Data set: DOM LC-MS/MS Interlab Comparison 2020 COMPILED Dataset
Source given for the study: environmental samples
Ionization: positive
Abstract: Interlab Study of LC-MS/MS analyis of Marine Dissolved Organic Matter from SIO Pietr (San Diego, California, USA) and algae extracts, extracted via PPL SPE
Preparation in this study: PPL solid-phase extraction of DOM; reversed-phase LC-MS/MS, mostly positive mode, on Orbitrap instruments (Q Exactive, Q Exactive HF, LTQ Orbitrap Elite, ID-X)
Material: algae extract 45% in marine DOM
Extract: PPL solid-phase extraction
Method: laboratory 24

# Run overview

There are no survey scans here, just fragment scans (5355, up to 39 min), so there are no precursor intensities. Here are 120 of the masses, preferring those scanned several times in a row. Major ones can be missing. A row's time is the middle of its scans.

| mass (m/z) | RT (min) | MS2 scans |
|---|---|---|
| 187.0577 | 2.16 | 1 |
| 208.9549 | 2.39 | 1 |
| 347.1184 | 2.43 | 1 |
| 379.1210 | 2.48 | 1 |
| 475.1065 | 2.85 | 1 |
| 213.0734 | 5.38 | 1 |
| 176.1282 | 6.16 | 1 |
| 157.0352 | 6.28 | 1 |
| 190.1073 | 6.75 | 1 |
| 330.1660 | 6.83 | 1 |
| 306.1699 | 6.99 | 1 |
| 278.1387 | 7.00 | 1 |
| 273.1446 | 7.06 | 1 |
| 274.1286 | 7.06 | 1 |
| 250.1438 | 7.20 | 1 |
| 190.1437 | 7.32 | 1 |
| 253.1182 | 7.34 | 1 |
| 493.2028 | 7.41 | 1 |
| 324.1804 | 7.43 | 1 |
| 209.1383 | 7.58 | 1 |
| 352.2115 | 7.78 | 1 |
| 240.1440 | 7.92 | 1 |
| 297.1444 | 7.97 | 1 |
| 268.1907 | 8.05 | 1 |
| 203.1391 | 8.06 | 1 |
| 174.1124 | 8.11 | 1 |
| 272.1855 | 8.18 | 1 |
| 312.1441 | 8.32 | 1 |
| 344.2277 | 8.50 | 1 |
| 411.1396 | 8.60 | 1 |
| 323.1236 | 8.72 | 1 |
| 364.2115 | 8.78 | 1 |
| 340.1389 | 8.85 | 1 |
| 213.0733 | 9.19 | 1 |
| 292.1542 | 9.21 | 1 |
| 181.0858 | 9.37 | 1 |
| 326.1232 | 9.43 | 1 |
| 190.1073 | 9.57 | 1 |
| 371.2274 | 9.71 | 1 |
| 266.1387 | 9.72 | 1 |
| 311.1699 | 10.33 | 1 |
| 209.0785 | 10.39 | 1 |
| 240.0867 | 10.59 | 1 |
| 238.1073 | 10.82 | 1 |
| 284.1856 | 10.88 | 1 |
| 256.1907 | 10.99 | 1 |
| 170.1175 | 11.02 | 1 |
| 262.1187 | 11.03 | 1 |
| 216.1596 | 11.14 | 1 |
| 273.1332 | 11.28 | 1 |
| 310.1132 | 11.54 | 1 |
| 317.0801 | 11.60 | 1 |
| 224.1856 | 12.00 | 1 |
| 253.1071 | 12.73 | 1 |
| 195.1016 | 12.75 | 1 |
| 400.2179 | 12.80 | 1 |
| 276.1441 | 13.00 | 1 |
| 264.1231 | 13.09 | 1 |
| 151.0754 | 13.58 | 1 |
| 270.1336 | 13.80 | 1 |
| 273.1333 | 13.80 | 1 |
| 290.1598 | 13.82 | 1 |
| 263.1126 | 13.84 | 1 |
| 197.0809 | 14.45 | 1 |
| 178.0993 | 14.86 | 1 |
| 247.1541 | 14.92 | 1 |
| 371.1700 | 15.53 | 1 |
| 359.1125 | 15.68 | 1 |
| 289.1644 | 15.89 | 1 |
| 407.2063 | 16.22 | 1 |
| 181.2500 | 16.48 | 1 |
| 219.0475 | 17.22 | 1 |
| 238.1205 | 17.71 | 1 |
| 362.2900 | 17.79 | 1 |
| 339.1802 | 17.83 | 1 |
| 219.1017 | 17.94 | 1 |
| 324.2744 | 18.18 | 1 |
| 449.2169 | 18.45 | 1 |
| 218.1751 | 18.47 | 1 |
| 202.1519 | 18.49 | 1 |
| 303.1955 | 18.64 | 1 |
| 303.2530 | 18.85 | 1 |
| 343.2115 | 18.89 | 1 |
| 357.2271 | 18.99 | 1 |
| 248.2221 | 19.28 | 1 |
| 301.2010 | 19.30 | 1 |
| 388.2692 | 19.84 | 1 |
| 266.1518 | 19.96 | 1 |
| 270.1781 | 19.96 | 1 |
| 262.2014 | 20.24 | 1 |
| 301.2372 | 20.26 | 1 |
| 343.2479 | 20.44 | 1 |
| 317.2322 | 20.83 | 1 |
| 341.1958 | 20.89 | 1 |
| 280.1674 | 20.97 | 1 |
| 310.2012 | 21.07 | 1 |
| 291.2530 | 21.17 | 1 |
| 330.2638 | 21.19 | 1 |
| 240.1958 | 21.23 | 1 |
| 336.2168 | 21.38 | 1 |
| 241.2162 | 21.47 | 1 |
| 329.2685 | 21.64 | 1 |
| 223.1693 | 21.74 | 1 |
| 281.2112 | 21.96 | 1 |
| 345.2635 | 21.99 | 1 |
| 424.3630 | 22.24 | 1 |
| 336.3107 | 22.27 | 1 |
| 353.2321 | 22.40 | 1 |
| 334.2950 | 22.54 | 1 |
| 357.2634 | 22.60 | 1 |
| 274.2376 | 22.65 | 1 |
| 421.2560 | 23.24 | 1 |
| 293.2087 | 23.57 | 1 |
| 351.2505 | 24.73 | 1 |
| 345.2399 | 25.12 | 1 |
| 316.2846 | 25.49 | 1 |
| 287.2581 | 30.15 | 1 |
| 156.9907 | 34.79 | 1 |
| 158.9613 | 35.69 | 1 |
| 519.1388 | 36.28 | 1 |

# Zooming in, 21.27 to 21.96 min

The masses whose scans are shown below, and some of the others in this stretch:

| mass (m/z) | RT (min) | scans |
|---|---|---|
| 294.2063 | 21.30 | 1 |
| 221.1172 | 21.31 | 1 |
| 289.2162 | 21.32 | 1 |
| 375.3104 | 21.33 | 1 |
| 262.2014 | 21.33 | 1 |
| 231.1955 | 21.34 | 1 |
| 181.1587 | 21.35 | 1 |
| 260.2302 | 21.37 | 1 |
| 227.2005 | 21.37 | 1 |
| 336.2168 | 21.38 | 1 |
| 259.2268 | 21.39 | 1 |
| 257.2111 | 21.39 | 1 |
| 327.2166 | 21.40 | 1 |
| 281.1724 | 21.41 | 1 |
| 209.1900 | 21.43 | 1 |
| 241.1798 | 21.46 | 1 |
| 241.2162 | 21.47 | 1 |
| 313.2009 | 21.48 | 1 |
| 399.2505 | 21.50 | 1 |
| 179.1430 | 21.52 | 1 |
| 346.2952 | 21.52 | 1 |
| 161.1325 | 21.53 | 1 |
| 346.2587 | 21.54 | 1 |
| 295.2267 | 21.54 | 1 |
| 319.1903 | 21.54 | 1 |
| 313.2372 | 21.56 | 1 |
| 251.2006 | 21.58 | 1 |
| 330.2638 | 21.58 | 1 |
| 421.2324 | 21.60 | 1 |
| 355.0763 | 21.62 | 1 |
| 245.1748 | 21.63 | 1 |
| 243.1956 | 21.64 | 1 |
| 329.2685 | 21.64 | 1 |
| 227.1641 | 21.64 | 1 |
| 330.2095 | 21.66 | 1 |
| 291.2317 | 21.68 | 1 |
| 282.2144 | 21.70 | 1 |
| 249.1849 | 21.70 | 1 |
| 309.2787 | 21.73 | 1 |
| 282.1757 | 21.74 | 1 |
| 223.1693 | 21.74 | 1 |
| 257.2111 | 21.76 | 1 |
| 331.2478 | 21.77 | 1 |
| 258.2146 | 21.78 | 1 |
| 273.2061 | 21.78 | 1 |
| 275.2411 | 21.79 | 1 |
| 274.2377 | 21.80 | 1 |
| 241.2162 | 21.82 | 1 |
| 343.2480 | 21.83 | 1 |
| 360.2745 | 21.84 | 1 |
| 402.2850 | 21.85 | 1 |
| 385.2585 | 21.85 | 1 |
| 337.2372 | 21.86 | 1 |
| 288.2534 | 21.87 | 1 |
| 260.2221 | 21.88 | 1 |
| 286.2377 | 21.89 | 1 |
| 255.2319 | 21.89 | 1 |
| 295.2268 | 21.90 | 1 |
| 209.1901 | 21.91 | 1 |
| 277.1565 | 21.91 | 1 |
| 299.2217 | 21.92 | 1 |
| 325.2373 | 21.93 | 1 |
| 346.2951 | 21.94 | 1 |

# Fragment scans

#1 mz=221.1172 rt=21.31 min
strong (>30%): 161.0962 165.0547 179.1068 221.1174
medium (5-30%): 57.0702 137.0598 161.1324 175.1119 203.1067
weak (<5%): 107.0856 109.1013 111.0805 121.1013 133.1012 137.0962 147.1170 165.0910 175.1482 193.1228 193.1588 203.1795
The ion is C13H17O3+. (p = 1.00).
Peak formulas, by exact mass:
  57.0702: C4H9+
  107.0856: C8H11+
  109.1013: C8H13+
  111.0805: C7H11O+
  121.1013: C9H13+
  133.1012: C10H13+ loss of C3H4O3
  137.0598: C8H9O2+ loss of C5H8O
  137.0962: C9H13O+ loss of C4H4O2
  147.1170: C11H15+ loss of C2H2O3
  161.0962: C11H13O+ loss of C2H4O2
  165.0547: C9H9O3+ loss of C4H8
  165.0910: C10H13O2+ loss of C3H4O
  175.1119: C12H15O+ loss of CH2O2
  179.1068: C11H15O2+ loss of C2H2O
  193.1228: C12H17O2+ loss of CO
  203.1067: C13H15O2+ loss of H2O
  221.1174: C13H17O3+ precursor

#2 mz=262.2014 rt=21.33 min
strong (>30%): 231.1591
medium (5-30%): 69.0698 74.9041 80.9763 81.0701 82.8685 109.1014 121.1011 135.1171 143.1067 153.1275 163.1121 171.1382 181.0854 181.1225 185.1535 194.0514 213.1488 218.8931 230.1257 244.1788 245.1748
[M+NH4]+ of C13H24O4; a weak lead is Dimethyl undecanedioate, COC(=O)CCCCCCCCCC(=O)OC or something close to it. (p = 0.52).
Peak formulas, by exact mass:
  69.0698: C5H9+
  81.0701: C6H9+
  109.1014: C8H13+
  121.1011: C9H13+
  135.1171: C10H15+
  143.1067: C8H15O2+
  153.1275: C10H17O+
  163.1121: C11H15O+
  171.1382: C10H19O2+ loss of C3H9NO2
  181.1225: C11H17O2+
  185.1535: C11H21O2+ loss of C2H7NO2
  213.1488: C12H21O3+
  231.1591: C12H23O4+ loss of CH5N
  245.1748: C13H25O4+ loss of NH3
Possible structures for C13H24O4 [M+NH4]+ (probability):
  Dimethyl undecanedioate, COC(=O)CCCCCCCCCC(=O)OC, p=31%
  Brassylic acid, O=C(O)CCCCCCCCCCCC(=O)O, p=3%
  12-methoxy-12-oxododecanoic acid, COC(=O)CCCCCCCCCCC(=O)O, p=3%
  not listed, p=63%

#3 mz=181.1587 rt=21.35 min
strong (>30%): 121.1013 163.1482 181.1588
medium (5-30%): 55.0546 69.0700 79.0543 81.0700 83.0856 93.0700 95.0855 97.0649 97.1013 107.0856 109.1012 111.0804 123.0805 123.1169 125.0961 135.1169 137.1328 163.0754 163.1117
The ion is C12H21O+. (p = 1.00).
Peak formulas, by exact mass:
  55.0546: C4H7+
  69.0700: C5H9+
  79.0543: C6H7+
  81.0700: C6H9+
  83.0856: C6H11+ loss of C6H10O
  93.0700: C7H9+ loss of C5H12O
  95.0855: C7H11+ loss of C5H10O
  97.0649: C6H9O+ loss of C6H12
  97.1013: C7H13+ loss of C5H8O
  107.0856: C8H11+ loss of C4H10O
  109.1012: C8H13+ loss of C4H8O
  111.0804: C7H11O+ loss of C5H10
  121.1013: C9H13+ loss of C3H8O
  123.0805: C8H11O+ loss of C4H10
  123.1169: C9H15+ loss of C3H6O
  125.0961: C8H13O+ loss of C4H8
  135.1169: C10H15+ loss of C2H6O
  137.1328: C10H17+ loss of C2H4O
  163.1482: C12H19+ loss of H2O
  181.1588: C12H21O+ precursor

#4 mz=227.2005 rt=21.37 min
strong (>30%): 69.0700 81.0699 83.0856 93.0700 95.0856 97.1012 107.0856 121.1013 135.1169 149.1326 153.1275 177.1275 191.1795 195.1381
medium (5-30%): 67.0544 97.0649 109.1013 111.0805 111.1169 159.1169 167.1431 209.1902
Ion C14H27O2+, likely [M+H]+ of C14H26O2; structure open. (p = 0.85).
Peak formulas, by exact mass:
  67.0544: C5H7+
  69.0700: C5H9+
  81.0699: C6H9+
  83.0856: C6H11+
  93.0700: C7H9+
  95.0856: C7H11+
  97.0649: C6H9O+
  97.1012: C7H13+
  107.0856: C8H11+
  109.1013: C8H13+
  111.0805: C7H11O+
  111.1169: C8H15+
  121.1013: C9H13+
  149.1326: C11H17+
  153.1275: C10H17O+ loss of C4H10O
  167.1431: C11H19O+ loss of C3H8O
  191.1795: C14H23+ loss of 2 H2O
  209.1902: C14H25O+ loss of H2O

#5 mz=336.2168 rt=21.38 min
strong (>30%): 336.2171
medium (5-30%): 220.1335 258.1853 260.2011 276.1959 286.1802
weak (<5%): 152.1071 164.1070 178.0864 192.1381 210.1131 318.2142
Ion C19H30NO4+, likely [M+H]+ of C19H29NO4; structure open. (p = 0.78).
Peak formulas, by exact mass:
  152.1071: C9H14NO+
  164.1070: C10H14NO+
  178.0864: C10H12NO2+
  192.1381: C12H18NO+
  210.1131: C11H16NO3+
  220.1335: C13H18NO2+
  258.1853: C17H24NO+ loss of C2H6O3
  260.2011: C17H26NO+ loss of C2H4O3
  276.1959: C17H26NO2+ loss of C2H4O2
  286.1802: C18H24NO2+
  336.2171: C19H30NO4+ precursor
Possible structures for C19H29NO4 [M+H]+ (probability):
  methyl 7-[5-(3-oxooct-1-enyl)-1,3-oxazol-4-yl]heptanoate, CCCCCC(=O)C=Cc1ocnc1CCCCCCC(=O)OC, p=7%
  CCCC(=O)C1=C(N2CCCCC2)CC(C)(C)C(C(=O)OC)C1=O, p=4%
  not listed, p=89%

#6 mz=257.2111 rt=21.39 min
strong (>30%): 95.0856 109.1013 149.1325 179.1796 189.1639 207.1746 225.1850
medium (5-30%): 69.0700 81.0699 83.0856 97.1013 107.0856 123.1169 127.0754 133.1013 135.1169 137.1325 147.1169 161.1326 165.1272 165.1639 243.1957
Ion C15H29O3+, likely [M+H]+ of C15H28O3; structure open. (p = 0.97).
Peak formulas, by exact mass:
  69.0700: C5H9+
  81.0699: C6H9+
  83.0856: C6H11+
  95.0856: C7H11+
  97.1013: C7H13+
  107.0856: C8H11+
  109.1013: C8H13+
  123.1169: C9H15+
  127.0754: C7H11O2+
  133.1013: C10H13+
  135.1169: C10H15+
  137.1325: C10H17+
  161.1326: C12H17+
  165.1639: C12H21+ loss of C3H8O3
  179.1796: C13H23+ loss of C2H6O3
  189.1639: C14H21+
  207.1746: C14H23O+
  225.1850: C14H25O2+ loss of CH4O
  243.1957: C14H27O3+ loss of CH2

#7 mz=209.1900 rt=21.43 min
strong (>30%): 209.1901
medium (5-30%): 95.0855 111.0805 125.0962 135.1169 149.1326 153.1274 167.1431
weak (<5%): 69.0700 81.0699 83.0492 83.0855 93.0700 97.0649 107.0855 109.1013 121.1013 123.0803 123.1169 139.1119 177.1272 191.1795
The ion is C14H25O+. (p = 1.00).
Peak formulas, by exact mass:
  69.0700: C5H9+
  81.0699: C6H9+
  83.0492: C5H7O+
  83.0855: C6H11+
  93.0700: C7H9+
  95.0855: C7H11+
  97.0649: C6H9O+
  107.0855: C8H11+
  109.1013: C8H13+
  111.0805: C7H11O+ loss of C7H14
  121.1013: C9H13+ loss of C5H12O
  123.0803: C8H11O+ loss of C6H14
  123.1169: C9H15+ loss of C5H10O
  125.0962: C8H13O+ loss of C6H12
  135.1169: C10H15+ loss of C4H10O
  139.1119: C9H15O+ loss of C5H10
  149.1326: C11H17+ loss of C3H8O
  153.1274: C10H17O+ loss of C4H8
  167.1431: C11H19O+ loss of C3H6
  191.1795: C14H23+ loss of H2O
  209.1901: C14H25O+ precursor

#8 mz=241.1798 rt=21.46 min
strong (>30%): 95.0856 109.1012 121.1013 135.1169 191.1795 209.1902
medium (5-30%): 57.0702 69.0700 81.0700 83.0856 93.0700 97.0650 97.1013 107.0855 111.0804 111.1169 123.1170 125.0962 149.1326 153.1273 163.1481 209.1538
The ion is C14H25O3+. (p = 1.00).
Peak formulas, by exact mass:
  57.0702: C4H9+
  69.0700: C5H9+
  81.0700: C6H9+
  83.0856: C6H11+
  93.0700: C7H9+
  95.0856: C7H11+
  97.0650: C6H9O+
  97.1013: C7H13+
  107.0855: C8H11+
  109.1012: C8H13+
  111.0804: C7H11O+
  111.1169: C8H15+
  121.1013: C9H13+
  123.1170: C9H15+
  125.0962: C8H13O+
  135.1169: C10H15+
  149.1326: C11H17+ loss of C3H8O3
  153.1273: C10H17O+ loss of C4H8O2
  163.1481: C12H19+ loss of C2H6O3
  209.1538: C13H21O2+ loss of CH4O

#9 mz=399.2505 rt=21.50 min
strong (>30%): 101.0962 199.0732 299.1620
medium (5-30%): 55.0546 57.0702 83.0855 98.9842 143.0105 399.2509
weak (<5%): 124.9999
Tri(butoxyethyl)phosphate, CCCCOCCOP(=O)(OCCOCCCC)OCCOCCCC; C18H39O7P, [M+H]+. No standard was run. (p = 0.97). Class: Organic phosphoric acids and derivatives.
Peak formulas, by exact mass:
  55.0546: C4H7+
  57.0702: C4H9+ (*CCCC)
  83.0855: C6H11+
  98.9842: H4O4P+
  101.0962: C6H13O+ (*CCOCCCC)
  124.9999: C2H6O4P+
  143.0105: C2H8O5P+
  199.0732: C6H16O5P+
  299.1620: C12H28O6P+ (*OP(=O)(OCCOCCCC)OCCOCCCC)
  399.2509: C18H40O7P+ precursor
Possible structures for C18H39O7P [M+H]+ (probability):
  Tri(butoxyethyl)phosphate, CCCCOCCOP(=O)(OCCOCCCC)OCCOCCCC, p=97%
  not listed, p=3%

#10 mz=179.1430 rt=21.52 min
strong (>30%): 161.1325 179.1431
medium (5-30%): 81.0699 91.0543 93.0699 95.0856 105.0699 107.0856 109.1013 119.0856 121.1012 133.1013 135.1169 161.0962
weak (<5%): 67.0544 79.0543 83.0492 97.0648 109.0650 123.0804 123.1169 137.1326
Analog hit: 10-Hydroxydecanoic acid | O=C(O)CCCCCCCCCO | [M+H-2H2O]+ | delta +26.0157 | +C2H2. Ion formula C12H19O+. Reads as C2H2 more (two carbons and a double bond). Treat the relationship as a lead only.
Peak formulas, by exact mass:
  67.0544: C5H7+
  79.0543: C6H7+
  81.0699: C6H9+ loss of C6H10O
  83.0492: C5H7O+ loss of C7H12
  91.0543: C7H7+ loss of C5H12O
  93.0699: C7H9+ loss of C5H10O
  95.0856: C7H11+ loss of C5H8O
  97.0648: C6H9O+ loss of C6H10
  105.0699: C8H9+ loss of C4H10O
  107.0856: C8H11+ loss of C4H8O
  109.0650: C7H9O+ loss of C5H10
  109.1013: C8H13+ loss of C4H6O
  119.0856: C9H11+ loss of C3H8O
  121.1012: C9H13+ loss of C3H6O
  123.0804: C8H11O+ loss of C4H8
  133.1013: C10H13+ loss of C2H6O
  135.1169: C10H15+ loss of C2H4O
  137.1326: C10H17+ loss of C2H2O
  161.1325: C12H17+ loss of H2O
  179.1431: C12H19O+ precursor

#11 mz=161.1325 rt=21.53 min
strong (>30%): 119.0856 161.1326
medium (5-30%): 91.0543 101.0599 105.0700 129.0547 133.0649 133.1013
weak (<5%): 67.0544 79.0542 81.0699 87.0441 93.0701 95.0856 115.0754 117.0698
The ion is C12H17+. (p = 0.99).
Peak formulas, by exact mass:
  67.0544: C5H7+ loss of C7H10
  79.0542: C6H7+ loss of C6H10
  81.0699: C6H9+ loss of C6H8
  91.0543: C7H7+ loss of C5H10
  93.0701: C7H9+ loss of C5H8
  95.0856: C7H11+ loss of C5H6
  105.0700: C8H9+ loss of C4H8
  117.0698: C9H9+ loss of C3H8
  119.0856: C9H11+ loss of C3H6
  133.1013: C10H13+ loss of C2H4
  161.1326: C12H17+ precursor

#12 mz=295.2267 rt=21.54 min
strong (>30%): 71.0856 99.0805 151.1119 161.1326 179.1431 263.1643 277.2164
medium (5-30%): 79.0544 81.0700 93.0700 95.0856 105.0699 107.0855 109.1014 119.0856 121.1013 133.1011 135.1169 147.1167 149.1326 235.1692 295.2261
The ion is C18H31O3+. (p = 1.00).
Peak formulas, by exact mass:
  71.0856: C5H11+
  79.0544: C6H7+
  81.0700: C6H9+
  93.0700: C7H9+
  95.0856: C7H11+
  99.0805: C6H11O+
  105.0699: C8H9+
  107.0855: C8H11+
  109.1014: C8H13+
  119.0856: C9H11+
  121.1013: C9H13+
  133.1011: C10H13+
  135.1169: C10H15+
  147.1167: C11H15+
  149.1326: C11H17+
  151.1119: C10H15O+
  161.1326: C12H17+
  179.1431: C12H19O+
  235.1692: C15H23O2+ loss of C3H8O
  277.2164: C18H29O2+ loss of H2O
  295.2261: C18H31O3+ precursor

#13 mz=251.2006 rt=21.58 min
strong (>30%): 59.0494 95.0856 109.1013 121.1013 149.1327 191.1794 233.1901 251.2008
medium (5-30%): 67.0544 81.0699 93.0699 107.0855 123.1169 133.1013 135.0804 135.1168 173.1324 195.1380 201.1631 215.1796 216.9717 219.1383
Ion C16H27O2+, likely [M+H]+ of C16H26O2; structure open. (p = 0.98).
Peak formulas, by exact mass:
  59.0494: C3H7O+
  67.0544: C5H7+
  81.0699: C6H9+
  93.0699: C7H9+
  95.0856: C7H11+
  107.0855: C8H11+
  109.1013: C8H13+
  121.1013: C9H13+
  123.1169: C9H15+
  133.1013: C10H13+
  135.0804: C9H11O+
  135.1168: C10H15+
  149.1327: C11H17+
  173.1324: C13H17+
  191.1794: C14H23+ loss of C2H4O2
  195.1380: C12H19O2+ loss of C4H8
  201.1631: C15H21+
  215.1796: C16H23+ loss of 2 H2O
  233.1901: C16H25O+ loss of H2O
  251.2008: C16H27O2+ precursor

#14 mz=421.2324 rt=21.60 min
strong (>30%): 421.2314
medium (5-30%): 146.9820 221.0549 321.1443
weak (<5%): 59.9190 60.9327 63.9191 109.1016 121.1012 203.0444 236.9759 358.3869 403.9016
Ion C18H39NaO7P+, likely [M+Na]+ of C18H39O7P; structure open. (p = 0.97). Class: Organic phosphoric acids and derivatives.
Peak formulas, by exact mass:
  109.1016: C8H13+
  121.1012: C9H13+
  146.9820: C2H5NaO4P+
  203.0444: C6H13NaO4P+
  221.0549: C6H15NaO5P+
  321.1443: C12H27NaO6P+
  421.2314: C18H39NaO7P+ precursor
Possible structures for C18H39O7P [M+Na]+ (probability):
  Tri(butoxyethyl)phosphate, CCCCOCCOP(=O)(OCCOCCCC)OCCOCCCC, p=17%
  not listed, p=83%

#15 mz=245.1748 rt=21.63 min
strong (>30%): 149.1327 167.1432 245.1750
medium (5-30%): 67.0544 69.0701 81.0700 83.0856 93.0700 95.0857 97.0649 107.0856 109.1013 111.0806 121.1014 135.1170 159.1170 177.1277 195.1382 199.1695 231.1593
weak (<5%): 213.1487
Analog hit: Dodecanedioic acid | O=C(O)CCCCCCCCCCC(=O)O | [M+H]+ | delta +14.0157 | +CH2. Formula C13H24O4, [M+H]+. Most simply one more CH2 (methylated form or homolog), position undetermined.
Peak formulas, by exact mass:
  67.0544: C5H7+
  69.0701: C5H9+
  81.0700: C6H9+
  83.0856: C6H11+
  93.0700: C7H9+
  95.0857: C7H11+
  97.0649: C6H9O+
  107.0856: C8H11+
  109.1013: C8H13+
  111.0806: C7H11O+
  121.1014: C9H13+
  135.1170: C10H15+
  149.1327: C11H17+
  159.1170: C12H15+
  167.1432: C11H19O+ loss of C2H6O3
  177.1277: C12H17O+
  195.1382: C12H19O2+
  199.1695: C12H23O2+ loss of CH2O2
  213.1487: C12H21O3+ loss of CH4O
  231.1593: C12H23O4+ loss of CH2
  245.1750: C13H25O4+ precursor

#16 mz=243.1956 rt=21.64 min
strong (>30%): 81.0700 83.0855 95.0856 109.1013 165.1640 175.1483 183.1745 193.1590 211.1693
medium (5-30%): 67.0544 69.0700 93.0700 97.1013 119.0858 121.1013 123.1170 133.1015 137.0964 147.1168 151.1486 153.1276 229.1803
Ion C14H27O3+, likely [M+H]+ of C14H26O3; structure open. (p = 0.88).
Peak formulas, by exact mass:
  67.0544: C5H7+
  69.0700: C5H9+
  81.0700: C6H9+
  83.0855: C6H11+
  93.0700: C7H9+
  95.0856: C7H11+
  97.1013: C7H13+
  109.1013: C8H13+
  119.0858: C9H11+
  121.1013: C9H13+
  123.1170: C9H15+
  133.1015: C10H13+
  147.1168: C11H15+
  151.1486: C11H19+ loss of C3H8O3
  153.1276: C10H17O+ loss of C4H10O2
  165.1640: C12H21+ loss of C2H6O3
  175.1483: C13H19+
  183.1745: C12H23O+ loss of C2H4O2
  193.1590: C13H21O+
  211.1693: C13H23O2+ loss of CH4O
  229.1803: C13H25O3+ loss of CH2

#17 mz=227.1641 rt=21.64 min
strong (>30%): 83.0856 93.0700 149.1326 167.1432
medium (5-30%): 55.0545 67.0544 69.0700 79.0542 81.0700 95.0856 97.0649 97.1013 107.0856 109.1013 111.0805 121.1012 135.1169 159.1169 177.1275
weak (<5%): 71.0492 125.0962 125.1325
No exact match. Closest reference: Dodecanedioic acid, O=C(O)CCCCCCCCCCC(=O)O ([M+H-H2O]+ 213.1485), shifted by +14.0157 (+CH2). Ion formula C13H23O3+. Likely change: one more CH2 (methylated form or homolog). Treat the relationship as a lead only.
Peak formulas, by exact mass:
  55.0545: C4H7+
  67.0544: C5H7+
  69.0700: C5H9+
  71.0492: C4H7O+
  79.0542: C6H7+
  81.0700: C6H9+
  83.0856: C6H11+
  93.0700: C7H9+
  95.0856: C7H11+
  97.0649: C6H9O+
  97.1013: C7H13+
  107.0856: C8H11+
  109.1013: C8H13+
  111.0805: C7H11O+
  121.1012: C9H13+
  125.0962: C8H13O+
  125.1325: C9H17+
  135.1169: C10H15+ loss of C3H8O3
  149.1326: C11H17+ loss of C2H6O3
  159.1169: C12H15+
  167.1432: C11H19O+ loss of C2H4O2

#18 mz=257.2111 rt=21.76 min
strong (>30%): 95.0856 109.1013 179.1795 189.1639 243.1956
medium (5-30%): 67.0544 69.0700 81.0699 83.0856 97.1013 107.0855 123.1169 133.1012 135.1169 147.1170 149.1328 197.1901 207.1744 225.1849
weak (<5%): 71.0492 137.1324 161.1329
The ion is C15H29O3+. (p = 1.00).
Peak formulas, by exact mass:
  67.0544: C5H7+
  69.0700: C5H9+
  71.0492: C4H7O+
  81.0699: C6H9+
  83.0856: C6H11+
  95.0856: C7H11+
  97.1013: C7H13+
  107.0855: C8H11+
  109.1013: C8H13+
  123.1169: C9H15+
  133.1012: C10H13+
  135.1169: C10H15+
  137.1324: C10H17+
  161.1329: C12H17+
  179.1795: C13H23+ loss of C2H6O3
  189.1639: C14H21+
  197.1901: C13H25O+ loss of C2H4O2
  207.1744: C14H23O+
  225.1849: C14H25O2+ loss of CH4O
  243.1956: C14H27O3+ loss of CH2

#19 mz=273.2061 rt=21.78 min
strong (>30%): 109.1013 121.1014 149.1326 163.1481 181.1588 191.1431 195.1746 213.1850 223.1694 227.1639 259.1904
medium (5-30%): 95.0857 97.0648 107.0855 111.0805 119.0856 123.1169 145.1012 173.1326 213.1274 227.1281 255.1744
Ion C15H29O4+, likely [M+H]+ of C15H28O4; structure open. (p = 0.99).
Peak formulas, by exact mass:
  95.0857: C7H11+
  97.0648: C6H9O+
  107.0855: C8H11+
  109.1013: C8H13+
  111.0805: C7H11O+
  119.0856: C9H11+
  121.1014: C9H13+
  123.1169: C9H15+
  145.1012: C11H13+
  149.1326: C11H17+
  163.1481: C12H19+
  173.1326: C13H17+
  181.1588: C12H21O+ loss of C3H8O3
  191.1431: C13H19O+
  195.1746: C13H23O+ loss of C2H6O3
  213.1850: C13H25O2+ loss of C2H4O2
  223.1694: C14H23O2+
  227.1639: C13H23O3+ loss of C2H6O
  259.1904: C14H27O4+ loss of CH2

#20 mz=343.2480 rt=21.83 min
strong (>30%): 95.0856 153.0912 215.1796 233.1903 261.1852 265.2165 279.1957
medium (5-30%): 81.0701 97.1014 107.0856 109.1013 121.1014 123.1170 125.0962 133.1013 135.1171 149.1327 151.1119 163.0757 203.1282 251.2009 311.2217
The ion is C19H35O5+. (p = 1.00). Class: Fatty Acyls.
Peak formulas, by exact mass:
  81.0701: C6H9+
  95.0856: C7H11+
  97.1014: C7H13+
  107.0856: C8H11+
  109.1013: C8H13+
  121.1014: C9H13+
  123.1170: C9H15+
  125.0962: C8H13O+
  133.1013: C10H13+
  135.1171: C10H15+
  149.1327: C11H17+
  151.1119: C10H15O+
  153.0912: C9H13O2+
  163.0757: C10H11O2+
  203.1282: C10H19O4+
  215.1796: C16H23+
  233.1903: C16H25O+
  251.2009: C16H27O2+ loss of C3H8O3
  261.1852: C17H25O2+
  265.2165: C17H29O2+ loss of C2H6O3
  279.1957: C17H27O3+
  311.2217: C18H31O4+ loss of CH4O

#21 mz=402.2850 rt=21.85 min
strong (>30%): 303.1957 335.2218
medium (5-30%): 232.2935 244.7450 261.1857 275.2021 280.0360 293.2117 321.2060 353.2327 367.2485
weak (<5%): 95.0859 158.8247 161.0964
Ion C21H40NO6+, likely [M+NH4]+ of C21H36O6; structure open. (p = 0.96).
Peak formulas, by exact mass:
  95.0859: C7H11+
  161.0964: C11H13O+
  293.2117: C18H29O3+
  303.1957: C19H27O3+
  321.2060: C19H29O4+
  335.2218: C20H31O4+
  353.2327: C20H33O5+
  367.2485: C21H35O5+ loss of H2O + NH3

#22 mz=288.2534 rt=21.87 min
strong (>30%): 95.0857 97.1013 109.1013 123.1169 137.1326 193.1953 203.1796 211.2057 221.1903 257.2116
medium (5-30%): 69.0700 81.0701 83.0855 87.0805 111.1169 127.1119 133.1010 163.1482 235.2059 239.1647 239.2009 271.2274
The ion is C16H34NO3+. (p = 1.00).
Peak formulas, by exact mass:
  69.0700: C5H9+
  81.0701: C6H9+
  83.0855: C6H11+
  87.0805: C5H11O+
  95.0857: C7H11+
  97.1013: C7H13+
  109.1013: C8H13+
  111.1169: C8H15+
  123.1169: C9H15+
  127.1119: C8H15O+
  133.1010: C10H13+
  137.1326: C10H17+
  193.1953: C14H25+
  203.1796: C15H23+
  211.2057: C14H27O+ loss of C2H7NO2
  221.1903: C15H25O+
  235.2059: C16H27O+ loss of 2 H2O + NH3
  239.2009: C15H27O2+
  257.2116: C15H29O3+ loss of CH5N
  271.2274: C16H31O3+ loss of NH3

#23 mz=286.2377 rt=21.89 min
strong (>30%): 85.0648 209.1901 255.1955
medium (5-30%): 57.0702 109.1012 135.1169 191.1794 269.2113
The ion is C16H32NO3+. (p = 1.00).
Peak formulas, by exact mass:
  57.0702: C4H9+
  85.0648: C5H9O+
  109.1012: C8H13+
  135.1169: C10H15+
  191.1794: C14H23+
  209.1901: C14H25O+ loss of C2H7NO2
  255.1955: C15H27O3+ loss of CH5N
  269.2113: C16H29O3+ loss of NH3

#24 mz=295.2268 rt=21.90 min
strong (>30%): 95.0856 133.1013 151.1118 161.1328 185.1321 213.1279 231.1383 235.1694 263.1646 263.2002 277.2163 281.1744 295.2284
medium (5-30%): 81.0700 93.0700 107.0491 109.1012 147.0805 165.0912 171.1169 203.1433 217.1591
The ion is C18H31O3+. (p = 1.00).
Peak formulas, by exact mass:
  81.0700: C6H9+
  93.0700: C7H9+
  95.0856: C7H11+
  107.0491: C7H7O+
  109.1012: C8H13+
  133.1013: C10H13+
  147.0805: C10H11O+
  151.1118: C10H15O+
  161.1328: C12H17+
  165.0912: C10H13O2+
  217.1591: C15H21O+
  235.1694: C15H23O2+ loss of C3H8O
  263.2002: C17H27O2+ loss of CH4O
  277.2163: C18H29O2+ loss of H2O
  295.2284: C18H31O3+ precursor

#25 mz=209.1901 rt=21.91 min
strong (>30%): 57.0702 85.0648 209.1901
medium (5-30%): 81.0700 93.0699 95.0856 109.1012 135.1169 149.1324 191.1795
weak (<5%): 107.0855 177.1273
The ion is C14H25O+. (p = 1.00).
Peak formulas, by exact mass:
  57.0702: C4H9+
  81.0700: C6H9+
  85.0648: C5H9O+
  93.0699: C7H9+
  95.0856: C7H11+
  107.0855: C8H11+
  109.1012: C8H13+
  135.1169: C10H15+ loss of C4H10O
  149.1324: C11H17+ loss of C3H8O
  191.1795: C14H23+ loss of H2O
  209.1901: C14H25O+ precursor

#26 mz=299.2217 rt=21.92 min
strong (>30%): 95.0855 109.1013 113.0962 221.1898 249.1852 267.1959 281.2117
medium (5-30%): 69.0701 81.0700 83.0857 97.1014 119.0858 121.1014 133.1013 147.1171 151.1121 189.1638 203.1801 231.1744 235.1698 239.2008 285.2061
Ion C17H31O4+, likely [M+H]+ of C17H30O4; structure open. (p = 0.93).
Peak formulas, by exact mass:
  69.0701: C5H9+
  81.0700: C6H9+
  83.0857: C6H11+
  95.0855: C7H11+
  97.1014: C7H13+
  109.1013: C8H13+
  113.0962: C7H13O+
  119.0858: C9H11+
  121.1014: C9H13+
  133.1013: C10H13+
  147.1171: C11H15+
  151.1121: C10H15O+
  189.1638: C14H21+
  203.1801: C15H23+
  221.1898: C15H25O+ loss of C2H6O3
  231.1744: C16H23O+
  235.1698: C15H23O2+
  239.2008: C15H27O2+ loss of C2H4O2
  249.1852: C16H25O2+
  267.1959: C16H27O3+ loss of CH4O
  281.2117: C17H29O3+ loss of H2O
  285.2061: C16H29O4+ loss of CH2

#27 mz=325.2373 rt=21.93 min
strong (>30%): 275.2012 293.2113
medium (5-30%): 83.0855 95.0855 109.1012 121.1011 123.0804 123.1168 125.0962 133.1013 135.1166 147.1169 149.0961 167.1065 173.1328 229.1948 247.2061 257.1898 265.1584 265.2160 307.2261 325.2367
Ion C19H33O4+, likely [M+H]+ of C19H32O4; structure open. (p = 0.93).
Peak formulas, by exact mass:
  83.0855: C6H11+
  95.0855: C7H11+
  109.1012: C8H13+
  121.1011: C9H13+
  123.0804: C8H11O+
  123.1168: C9H15+
  125.0962: C8H13O+
  133.1013: C10H13+
  135.1166: C10H15+
  147.1169: C11H15+
  149.0961: C10H13O+
  167.1065: C10H15O2+
  173.1328: C13H17+
  229.1948: C17H25+
  247.2061: C17H27O+ loss of C2H6O3
  257.1898: C18H25O+
  265.2160: C17H29O2+ loss of C2H4O2
  275.2012: C18H27O2+
  293.2113: C18H29O3+ loss of CH4O
  307.2261: C19H31O3+ loss of H2O
  325.2367: C19H33O4+ precursor

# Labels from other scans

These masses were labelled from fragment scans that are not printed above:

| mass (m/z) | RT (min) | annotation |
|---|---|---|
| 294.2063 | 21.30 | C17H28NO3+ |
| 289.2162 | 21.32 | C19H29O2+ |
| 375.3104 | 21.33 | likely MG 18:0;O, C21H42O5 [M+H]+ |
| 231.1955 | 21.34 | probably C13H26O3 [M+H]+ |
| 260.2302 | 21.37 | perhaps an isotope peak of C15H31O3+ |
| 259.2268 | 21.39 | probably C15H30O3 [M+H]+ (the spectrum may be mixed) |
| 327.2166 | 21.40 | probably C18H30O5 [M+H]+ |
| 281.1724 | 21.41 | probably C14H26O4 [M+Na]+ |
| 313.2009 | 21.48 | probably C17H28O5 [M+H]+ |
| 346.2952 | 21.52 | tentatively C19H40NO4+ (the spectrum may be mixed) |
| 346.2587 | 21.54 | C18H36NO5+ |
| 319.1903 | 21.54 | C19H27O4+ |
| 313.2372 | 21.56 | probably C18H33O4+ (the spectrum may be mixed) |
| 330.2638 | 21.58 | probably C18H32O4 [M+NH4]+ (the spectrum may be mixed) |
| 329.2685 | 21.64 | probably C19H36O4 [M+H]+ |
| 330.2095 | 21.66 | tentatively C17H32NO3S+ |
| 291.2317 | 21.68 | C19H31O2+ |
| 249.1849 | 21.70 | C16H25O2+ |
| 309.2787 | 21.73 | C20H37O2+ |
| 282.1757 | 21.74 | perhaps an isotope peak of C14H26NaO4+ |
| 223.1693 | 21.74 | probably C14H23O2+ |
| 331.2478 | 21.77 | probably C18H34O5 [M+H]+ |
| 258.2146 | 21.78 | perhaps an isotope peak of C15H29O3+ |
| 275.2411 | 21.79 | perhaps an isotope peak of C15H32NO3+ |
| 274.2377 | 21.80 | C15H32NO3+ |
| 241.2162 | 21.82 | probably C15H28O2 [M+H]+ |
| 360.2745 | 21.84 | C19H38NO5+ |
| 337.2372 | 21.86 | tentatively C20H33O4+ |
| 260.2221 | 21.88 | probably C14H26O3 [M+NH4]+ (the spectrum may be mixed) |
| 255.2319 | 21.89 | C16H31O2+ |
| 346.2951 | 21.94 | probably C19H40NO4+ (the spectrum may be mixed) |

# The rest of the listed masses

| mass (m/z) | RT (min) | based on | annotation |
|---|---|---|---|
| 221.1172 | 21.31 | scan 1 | C13H17O3+ |
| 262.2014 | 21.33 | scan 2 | tentatively Dimethyl undecanedioate or an isomer, C13H24O4 [M+NH4]+, usually a lab contaminant |
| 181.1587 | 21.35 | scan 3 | C12H21O+ |
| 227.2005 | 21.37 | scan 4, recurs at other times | probably C14H26O2 [M+H]+ (perhaps background, or a peak's tail) |
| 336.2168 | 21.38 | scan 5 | probably C19H29NO4 [M+H]+ |
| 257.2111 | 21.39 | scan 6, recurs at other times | probably C15H28O3 [M+H]+ (perhaps background, or a peak's tail) |
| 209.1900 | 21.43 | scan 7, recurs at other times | C14H25O+ (perhaps background, or a peak's tail) |
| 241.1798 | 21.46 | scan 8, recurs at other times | C14H25O3+ (perhaps background, or a peak's tail) |
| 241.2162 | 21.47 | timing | probably [M+H-H2O]+ of the molecule that gives 259.2268 (C15H30O3) |
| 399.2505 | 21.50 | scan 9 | Tri(butoxyethyl)phosphate, C18H39O7P [M+H]+, usually a lab contaminant |
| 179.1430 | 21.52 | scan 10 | C12H19O+ |
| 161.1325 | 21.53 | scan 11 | C12H17+ |
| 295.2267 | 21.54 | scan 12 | C18H31O3+ |
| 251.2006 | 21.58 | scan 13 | probably C16H26O2 [M+H]+ |
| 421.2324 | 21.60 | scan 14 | probably C18H39O7P [M+Na]+ |
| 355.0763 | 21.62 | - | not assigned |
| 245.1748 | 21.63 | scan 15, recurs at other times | probably C13H24O4 [M+H]+ (perhaps background, or a peak's tail) |
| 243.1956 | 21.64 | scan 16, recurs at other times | probably C14H26O3 [M+H]+ (perhaps background, or a peak's tail) |
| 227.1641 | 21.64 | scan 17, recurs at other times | C13H23O3+ (perhaps background, or a peak's tail) |
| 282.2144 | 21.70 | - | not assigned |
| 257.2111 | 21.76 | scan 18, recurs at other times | C15H29O3+ (perhaps background, or a peak's tail) |
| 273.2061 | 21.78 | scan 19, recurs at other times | probably C15H28O4 [M+H]+ (perhaps background, or a peak's tail) |
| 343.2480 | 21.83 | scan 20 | C19H35O5+ |
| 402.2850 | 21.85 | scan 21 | probably C21H36O6 [M+NH4]+ |
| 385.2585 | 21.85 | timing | probably [M+H]+ of the molecule that gives 402.2850 (C21H36O6) |
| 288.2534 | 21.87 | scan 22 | C16H34NO3+ |
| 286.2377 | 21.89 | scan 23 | C16H32NO3+ |
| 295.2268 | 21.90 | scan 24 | C18H31O3+ |
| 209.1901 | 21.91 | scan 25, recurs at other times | C14H25O+ (perhaps background, or a peak's tail) |
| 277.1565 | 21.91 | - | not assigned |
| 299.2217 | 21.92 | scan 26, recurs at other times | probably C17H30O4 [M+H]+ (perhaps background, or a peak's tail) |
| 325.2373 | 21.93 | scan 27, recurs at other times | probably C19H32O4 [M+H]+ (perhaps background, or a peak's tail) |

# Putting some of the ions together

- At 21.39 min, 2 masses probably come from one molecule, C15H30O3: 259.2268 [M+H]+ and 241.2162 [M+H-H2O]+.
- At 21.85 min, 2 masses probably come from one molecule, C21H36O6: 402.2850 [M+NH4]+ and 385.2585 [M+H]+.